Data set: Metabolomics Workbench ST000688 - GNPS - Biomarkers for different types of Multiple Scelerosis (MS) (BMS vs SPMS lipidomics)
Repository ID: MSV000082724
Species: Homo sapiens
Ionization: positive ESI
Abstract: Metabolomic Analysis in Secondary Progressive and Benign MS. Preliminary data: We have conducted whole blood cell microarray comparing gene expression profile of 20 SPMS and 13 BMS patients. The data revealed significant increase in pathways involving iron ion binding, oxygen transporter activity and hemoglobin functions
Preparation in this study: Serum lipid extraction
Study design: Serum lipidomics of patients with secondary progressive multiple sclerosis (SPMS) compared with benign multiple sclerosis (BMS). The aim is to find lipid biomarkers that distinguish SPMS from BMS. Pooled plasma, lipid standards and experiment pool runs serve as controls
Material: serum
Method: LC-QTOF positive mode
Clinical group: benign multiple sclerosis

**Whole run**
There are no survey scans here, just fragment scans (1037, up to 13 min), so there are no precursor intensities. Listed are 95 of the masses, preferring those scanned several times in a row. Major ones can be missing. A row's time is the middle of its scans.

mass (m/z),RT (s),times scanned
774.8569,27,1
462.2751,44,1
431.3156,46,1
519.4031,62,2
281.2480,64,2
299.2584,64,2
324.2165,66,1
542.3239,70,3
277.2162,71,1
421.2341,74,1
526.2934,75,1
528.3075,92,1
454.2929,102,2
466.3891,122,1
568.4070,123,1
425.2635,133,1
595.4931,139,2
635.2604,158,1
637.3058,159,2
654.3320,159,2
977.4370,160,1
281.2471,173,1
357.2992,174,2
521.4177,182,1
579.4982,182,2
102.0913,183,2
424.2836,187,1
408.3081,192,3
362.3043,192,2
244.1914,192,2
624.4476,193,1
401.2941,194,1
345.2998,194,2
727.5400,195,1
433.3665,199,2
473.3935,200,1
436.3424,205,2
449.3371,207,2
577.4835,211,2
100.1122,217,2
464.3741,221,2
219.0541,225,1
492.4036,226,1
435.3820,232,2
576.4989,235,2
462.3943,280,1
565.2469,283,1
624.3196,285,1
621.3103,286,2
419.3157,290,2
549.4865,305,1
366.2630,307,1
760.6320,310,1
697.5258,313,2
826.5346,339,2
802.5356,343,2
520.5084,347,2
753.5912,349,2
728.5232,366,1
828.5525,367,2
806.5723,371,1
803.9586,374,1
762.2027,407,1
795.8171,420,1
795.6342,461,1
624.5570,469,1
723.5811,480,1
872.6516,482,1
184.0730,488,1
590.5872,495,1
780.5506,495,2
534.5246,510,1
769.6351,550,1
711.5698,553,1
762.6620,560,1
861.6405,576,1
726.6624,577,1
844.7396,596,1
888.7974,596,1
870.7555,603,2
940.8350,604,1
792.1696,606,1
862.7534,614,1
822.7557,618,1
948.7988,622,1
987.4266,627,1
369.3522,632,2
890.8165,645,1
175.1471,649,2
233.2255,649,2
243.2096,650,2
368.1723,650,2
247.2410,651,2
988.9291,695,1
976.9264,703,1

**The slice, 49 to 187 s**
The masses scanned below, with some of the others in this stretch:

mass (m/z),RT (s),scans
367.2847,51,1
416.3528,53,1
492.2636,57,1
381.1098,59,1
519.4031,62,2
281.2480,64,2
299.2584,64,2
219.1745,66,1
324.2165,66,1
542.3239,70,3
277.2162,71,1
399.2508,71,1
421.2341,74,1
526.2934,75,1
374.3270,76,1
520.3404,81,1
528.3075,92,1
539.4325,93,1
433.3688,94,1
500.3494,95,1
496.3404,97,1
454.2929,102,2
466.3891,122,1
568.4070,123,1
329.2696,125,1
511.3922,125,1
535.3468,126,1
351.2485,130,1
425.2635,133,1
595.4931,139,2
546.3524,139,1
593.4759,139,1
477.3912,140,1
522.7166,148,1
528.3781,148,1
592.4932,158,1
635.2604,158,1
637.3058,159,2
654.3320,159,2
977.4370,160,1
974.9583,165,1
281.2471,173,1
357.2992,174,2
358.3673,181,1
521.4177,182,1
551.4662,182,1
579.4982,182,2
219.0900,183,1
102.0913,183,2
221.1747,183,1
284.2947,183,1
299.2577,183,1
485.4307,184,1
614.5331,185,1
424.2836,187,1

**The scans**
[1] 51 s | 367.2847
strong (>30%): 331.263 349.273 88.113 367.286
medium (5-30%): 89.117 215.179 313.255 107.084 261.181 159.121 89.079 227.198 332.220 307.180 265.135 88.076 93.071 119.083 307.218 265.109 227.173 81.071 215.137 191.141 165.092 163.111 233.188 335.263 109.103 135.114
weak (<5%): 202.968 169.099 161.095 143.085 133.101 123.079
The ion is C22H39O4+.

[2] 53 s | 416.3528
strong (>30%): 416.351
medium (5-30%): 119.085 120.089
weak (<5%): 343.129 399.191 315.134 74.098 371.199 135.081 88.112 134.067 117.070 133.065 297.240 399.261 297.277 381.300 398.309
Low-mass fragments fit 135.081 C9H11O+, 119.085 C9H11+, 88.112 C5H14N+.

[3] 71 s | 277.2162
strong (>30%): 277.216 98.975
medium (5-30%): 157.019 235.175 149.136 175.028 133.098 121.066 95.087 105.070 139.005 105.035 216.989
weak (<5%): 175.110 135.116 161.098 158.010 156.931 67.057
Best ion formula, uncertain: C18H29O2+. This spectrum alone may not be enough to confirm it.

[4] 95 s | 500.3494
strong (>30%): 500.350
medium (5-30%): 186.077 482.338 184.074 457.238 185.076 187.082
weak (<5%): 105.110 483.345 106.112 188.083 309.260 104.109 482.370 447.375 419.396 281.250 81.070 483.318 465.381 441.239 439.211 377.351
Precursor loses H2O to 482.338. Low-mass fragments fit 81.070 C6H9+.

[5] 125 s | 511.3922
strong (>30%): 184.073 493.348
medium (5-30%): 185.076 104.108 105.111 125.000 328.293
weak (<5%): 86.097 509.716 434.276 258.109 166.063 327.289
C25H56N2O6P+; most likely C25H52NO6P as [M+NH4]+. No structure assigned. Class: Glycerophospholipids.
Peak assignments:
184.073 C5H15NO4P+
125.000 C2H6O4P+
104.108 C5H14NO+

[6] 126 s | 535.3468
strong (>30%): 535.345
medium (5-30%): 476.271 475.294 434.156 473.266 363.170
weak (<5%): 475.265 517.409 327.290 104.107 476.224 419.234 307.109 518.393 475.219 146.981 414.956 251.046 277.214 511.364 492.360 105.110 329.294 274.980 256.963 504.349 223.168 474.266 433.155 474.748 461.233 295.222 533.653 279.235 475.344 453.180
Precursor loses C3H9N to 476.271. Low-mass fragments fit 104.107 C5H14NO+.

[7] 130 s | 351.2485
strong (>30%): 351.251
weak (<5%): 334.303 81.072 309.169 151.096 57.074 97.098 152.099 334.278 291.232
Best ion formula, uncertain: C19H36NaO4+. This ion alone may not settle the call.

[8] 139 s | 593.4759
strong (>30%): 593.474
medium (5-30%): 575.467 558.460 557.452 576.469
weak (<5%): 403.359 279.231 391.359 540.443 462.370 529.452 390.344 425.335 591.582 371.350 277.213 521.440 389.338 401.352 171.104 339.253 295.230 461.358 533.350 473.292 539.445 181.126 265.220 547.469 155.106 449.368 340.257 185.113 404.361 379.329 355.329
The ion is C36H65O6+.
Peak assignments:
593.474 C36H65O6+ (precursor)
575.467 C36H63O5+ (loss of H2O)
558.460 C36H62O4+•
557.452 C36H61O4+ (loss of 2 H2O)
403.359 C27H47O2+
391.359 C26H47O2+
389.338 C26H45O2+
371.350 C23H47O3+
339.253 C20H35O4+
279.231 C18H31O2+

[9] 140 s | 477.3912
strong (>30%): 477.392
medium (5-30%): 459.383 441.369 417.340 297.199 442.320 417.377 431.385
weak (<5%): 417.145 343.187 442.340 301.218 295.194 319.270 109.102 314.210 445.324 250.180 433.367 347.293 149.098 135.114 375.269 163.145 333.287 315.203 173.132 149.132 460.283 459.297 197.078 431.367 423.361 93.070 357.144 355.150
Precursor loses 2 H2O to 441.369, CH2O2 to 431.385. Low-mass fragments fit 173.132 C13H17+, 149.132 C11H17+, 93.070 C7H9+.

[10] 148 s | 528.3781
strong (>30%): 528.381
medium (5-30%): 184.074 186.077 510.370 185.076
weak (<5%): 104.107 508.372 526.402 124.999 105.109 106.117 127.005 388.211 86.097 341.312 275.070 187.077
Precursor loses HF to 508.372. Low-mass fragments fit 104.107 C5H14NO+, 86.097 C5H12N+. Possible markers: 104.107 (choline).

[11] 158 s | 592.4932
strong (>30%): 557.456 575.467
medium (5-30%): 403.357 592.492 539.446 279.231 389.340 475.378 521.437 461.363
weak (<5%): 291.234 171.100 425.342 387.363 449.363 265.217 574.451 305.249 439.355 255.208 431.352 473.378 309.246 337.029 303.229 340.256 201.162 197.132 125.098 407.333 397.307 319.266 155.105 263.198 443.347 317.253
C36H66NO5+; most likely C36H62O5 as [M+NH4]+. No structure assigned.
Peak assignments:
592.492 C36H66NO5+ (precursor)
575.467 C36H63O5+ (loss of NH3)
557.456 C36H61O4+ (loss of H2O + NH3)
539.446 C36H59O3+ (loss of 2 H2O + NH3)
521.437 C36H57O2+
475.378 C30H51O4+
461.363 C29H49O4+
403.357 C27H47O2+
389.340 C26H45O2+
291.234 C19H31O2+
279.231 C18H31O2+

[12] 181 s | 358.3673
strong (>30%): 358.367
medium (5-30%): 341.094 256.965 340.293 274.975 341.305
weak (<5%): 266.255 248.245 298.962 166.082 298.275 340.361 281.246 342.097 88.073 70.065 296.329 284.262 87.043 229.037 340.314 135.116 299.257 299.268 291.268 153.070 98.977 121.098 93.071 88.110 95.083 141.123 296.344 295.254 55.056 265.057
Low-mass fragments fit 93.071 C7H9+, 70.065 C4H8N+.

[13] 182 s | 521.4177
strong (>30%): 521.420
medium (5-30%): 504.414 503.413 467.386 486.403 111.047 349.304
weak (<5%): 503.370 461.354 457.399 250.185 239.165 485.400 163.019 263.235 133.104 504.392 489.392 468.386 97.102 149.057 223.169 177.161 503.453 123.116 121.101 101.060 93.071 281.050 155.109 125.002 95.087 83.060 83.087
Best ion formula, uncertain: C30H58NaO5+.
Peak assignments:
521.420 C30H58NaO5+ (precursor)
489.392 C29H54NaO4+ (loss of CH4O)
457.399 C29H54NaO2+ (loss of CH2O2 + H2O)
239.165 C14H23O3+
223.169 C14H23O2+
149.057 C7H10NaO2+
123.116 C9H15+
121.101 C9H13+
101.060 C5H9O2+
97.102 C7H13+

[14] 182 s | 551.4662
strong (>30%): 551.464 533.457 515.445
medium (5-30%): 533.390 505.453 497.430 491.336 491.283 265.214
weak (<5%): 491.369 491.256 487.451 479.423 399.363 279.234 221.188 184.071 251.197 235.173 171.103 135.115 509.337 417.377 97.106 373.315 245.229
Best ion formula, uncertain: C34H63O5+. This ion alone may not settle the call.
Peak assignments:
551.464 C34H63O5+ (precursor)
533.457 C34H61O4+ (loss of H2O)
515.445 C34H59O3+ (loss of 2 H2O)
487.451 C33H59O2+ (loss of CH2O2 + H2O)
479.423 C34H55O+
221.188 C15H25O+

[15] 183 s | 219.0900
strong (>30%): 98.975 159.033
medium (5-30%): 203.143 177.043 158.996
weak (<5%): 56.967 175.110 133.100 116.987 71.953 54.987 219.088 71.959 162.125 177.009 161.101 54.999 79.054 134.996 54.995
Likely metal adduct ion.

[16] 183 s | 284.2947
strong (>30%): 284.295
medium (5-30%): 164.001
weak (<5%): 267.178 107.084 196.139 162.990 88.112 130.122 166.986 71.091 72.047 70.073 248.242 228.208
Best ion formula, uncertain: C18H38NO+.

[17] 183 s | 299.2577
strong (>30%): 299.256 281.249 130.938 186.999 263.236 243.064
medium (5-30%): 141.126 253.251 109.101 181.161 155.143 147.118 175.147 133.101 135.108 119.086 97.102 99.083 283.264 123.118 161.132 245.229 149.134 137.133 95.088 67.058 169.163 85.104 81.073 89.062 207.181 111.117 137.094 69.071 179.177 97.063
C18H35O3+; most likely C18H34O3 as [M+H]+. No structure assigned.

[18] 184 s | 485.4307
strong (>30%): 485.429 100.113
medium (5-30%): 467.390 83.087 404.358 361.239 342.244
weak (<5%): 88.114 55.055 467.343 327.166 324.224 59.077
Low-mass fragments fit 100.113 C6H14N+. Formula candidates: C28H57N2O4+, score 0.18.

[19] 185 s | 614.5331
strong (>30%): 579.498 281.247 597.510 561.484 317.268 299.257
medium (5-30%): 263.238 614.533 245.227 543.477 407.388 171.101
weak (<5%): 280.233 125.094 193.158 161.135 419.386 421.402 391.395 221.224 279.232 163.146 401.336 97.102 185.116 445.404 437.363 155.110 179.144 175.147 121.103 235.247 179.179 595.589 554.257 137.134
Appears at about the same time as scan 17, and together they fit one molecule, C18H34O3, as [M+H]+ there and [2M+NH4]+ here. The ion is then C36H72NO6+.
Peak assignments:
614.533 C36H72NO6+ (precursor)
597.510 C36H69O6+ (loss of NH3)
579.498 C36H67O5+ (loss of H2O + NH3)
561.484 C36H65O4+ (loss of 2 H2O + NH3)
543.477 C36H63O3+
407.388 C27H51O2+
317.268 C18H37O4+
299.257 C18H35O3+
281.247 C18H33O2+
263.238 C18H31O+
245.227 C18H29+
193.158 C13H21O+
171.101 C9H15O3+

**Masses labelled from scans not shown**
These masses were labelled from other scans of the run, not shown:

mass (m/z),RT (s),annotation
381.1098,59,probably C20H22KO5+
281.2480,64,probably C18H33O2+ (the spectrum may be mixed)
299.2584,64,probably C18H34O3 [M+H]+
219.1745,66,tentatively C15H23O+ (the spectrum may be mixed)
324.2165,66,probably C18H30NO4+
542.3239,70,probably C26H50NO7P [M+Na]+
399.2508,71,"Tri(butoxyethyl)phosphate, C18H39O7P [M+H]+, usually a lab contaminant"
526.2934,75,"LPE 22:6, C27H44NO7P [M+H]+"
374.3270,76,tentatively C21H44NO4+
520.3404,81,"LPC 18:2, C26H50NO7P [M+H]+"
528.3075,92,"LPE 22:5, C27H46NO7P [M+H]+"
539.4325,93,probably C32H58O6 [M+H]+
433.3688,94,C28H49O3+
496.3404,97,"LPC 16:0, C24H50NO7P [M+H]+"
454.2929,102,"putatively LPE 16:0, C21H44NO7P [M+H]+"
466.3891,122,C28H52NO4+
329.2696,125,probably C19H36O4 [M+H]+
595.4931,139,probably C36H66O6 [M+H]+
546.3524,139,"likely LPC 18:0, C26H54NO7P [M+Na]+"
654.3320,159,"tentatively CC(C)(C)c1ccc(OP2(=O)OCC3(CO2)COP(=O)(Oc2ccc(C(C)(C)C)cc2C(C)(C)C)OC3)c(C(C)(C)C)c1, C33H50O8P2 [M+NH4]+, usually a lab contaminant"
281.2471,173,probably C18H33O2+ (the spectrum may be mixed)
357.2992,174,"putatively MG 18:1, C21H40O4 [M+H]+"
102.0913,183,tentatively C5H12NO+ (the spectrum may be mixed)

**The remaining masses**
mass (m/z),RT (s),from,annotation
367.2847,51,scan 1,probably C22H39O4+
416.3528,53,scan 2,no label
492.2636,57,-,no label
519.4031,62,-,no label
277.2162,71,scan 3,tentatively C18H29O2+
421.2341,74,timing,"probably [M+Na]+ of the molecule that gives 399.2508 (Tri(butoxyethyl)phosphate), usually a lab contaminant"
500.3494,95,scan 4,no label
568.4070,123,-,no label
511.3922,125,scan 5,probably C25H52NO6P [M+NH4]+
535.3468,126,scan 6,no label
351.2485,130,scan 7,tentatively C19H36NaO4+
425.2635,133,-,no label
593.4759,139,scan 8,C36H65O6+
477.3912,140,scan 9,no label
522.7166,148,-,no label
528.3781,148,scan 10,no label
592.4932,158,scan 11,probably C36H62O5 [M+NH4]+
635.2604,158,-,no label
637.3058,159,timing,"probably [M+H]+ of the molecule that gives 654.3320 (C33H50O8P2), usually a lab contaminant"
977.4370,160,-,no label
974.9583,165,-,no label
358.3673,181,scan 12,no label
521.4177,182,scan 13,tentatively C30H58NaO5+
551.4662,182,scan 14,tentatively C34H63O5+
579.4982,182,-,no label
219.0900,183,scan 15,probably a metal adduct ion
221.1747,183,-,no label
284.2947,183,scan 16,tentatively C18H38NO+
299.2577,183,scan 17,probably C18H34O3 [M+H]+
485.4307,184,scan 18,no label
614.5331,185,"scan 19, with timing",probably [2M+NH4]+ of the molecule that gives 299.2577 (C18H34O3)
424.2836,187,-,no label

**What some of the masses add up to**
- At 71 s, 2 masses probably come from one molecule, Tri(butoxyethyl)phosphate (C18H39O7P), usually a lab contaminant: 399.2508 [M+H]+ and 421.2341 [M+Na]+.
- At 159 s, 2 masses probably come from one molecule, tentatively CC(C)(C)c1ccc(OP2(=O)OCC3(CO2)COP(=O)(Oc2ccc(C(C)(C)C)cc2C(C)(C)C)OC3)c(C(C)(C)C)c1 (C33H50O8P2), usually a lab contaminant: 654.3320 [M+NH4]+ and 637.3058 [M+H]+.
- At 183 s, 2 masses probably come from one molecule, C18H34O3: 299.2577 [M+H]+ and 614.5331 [2M+NH4]+.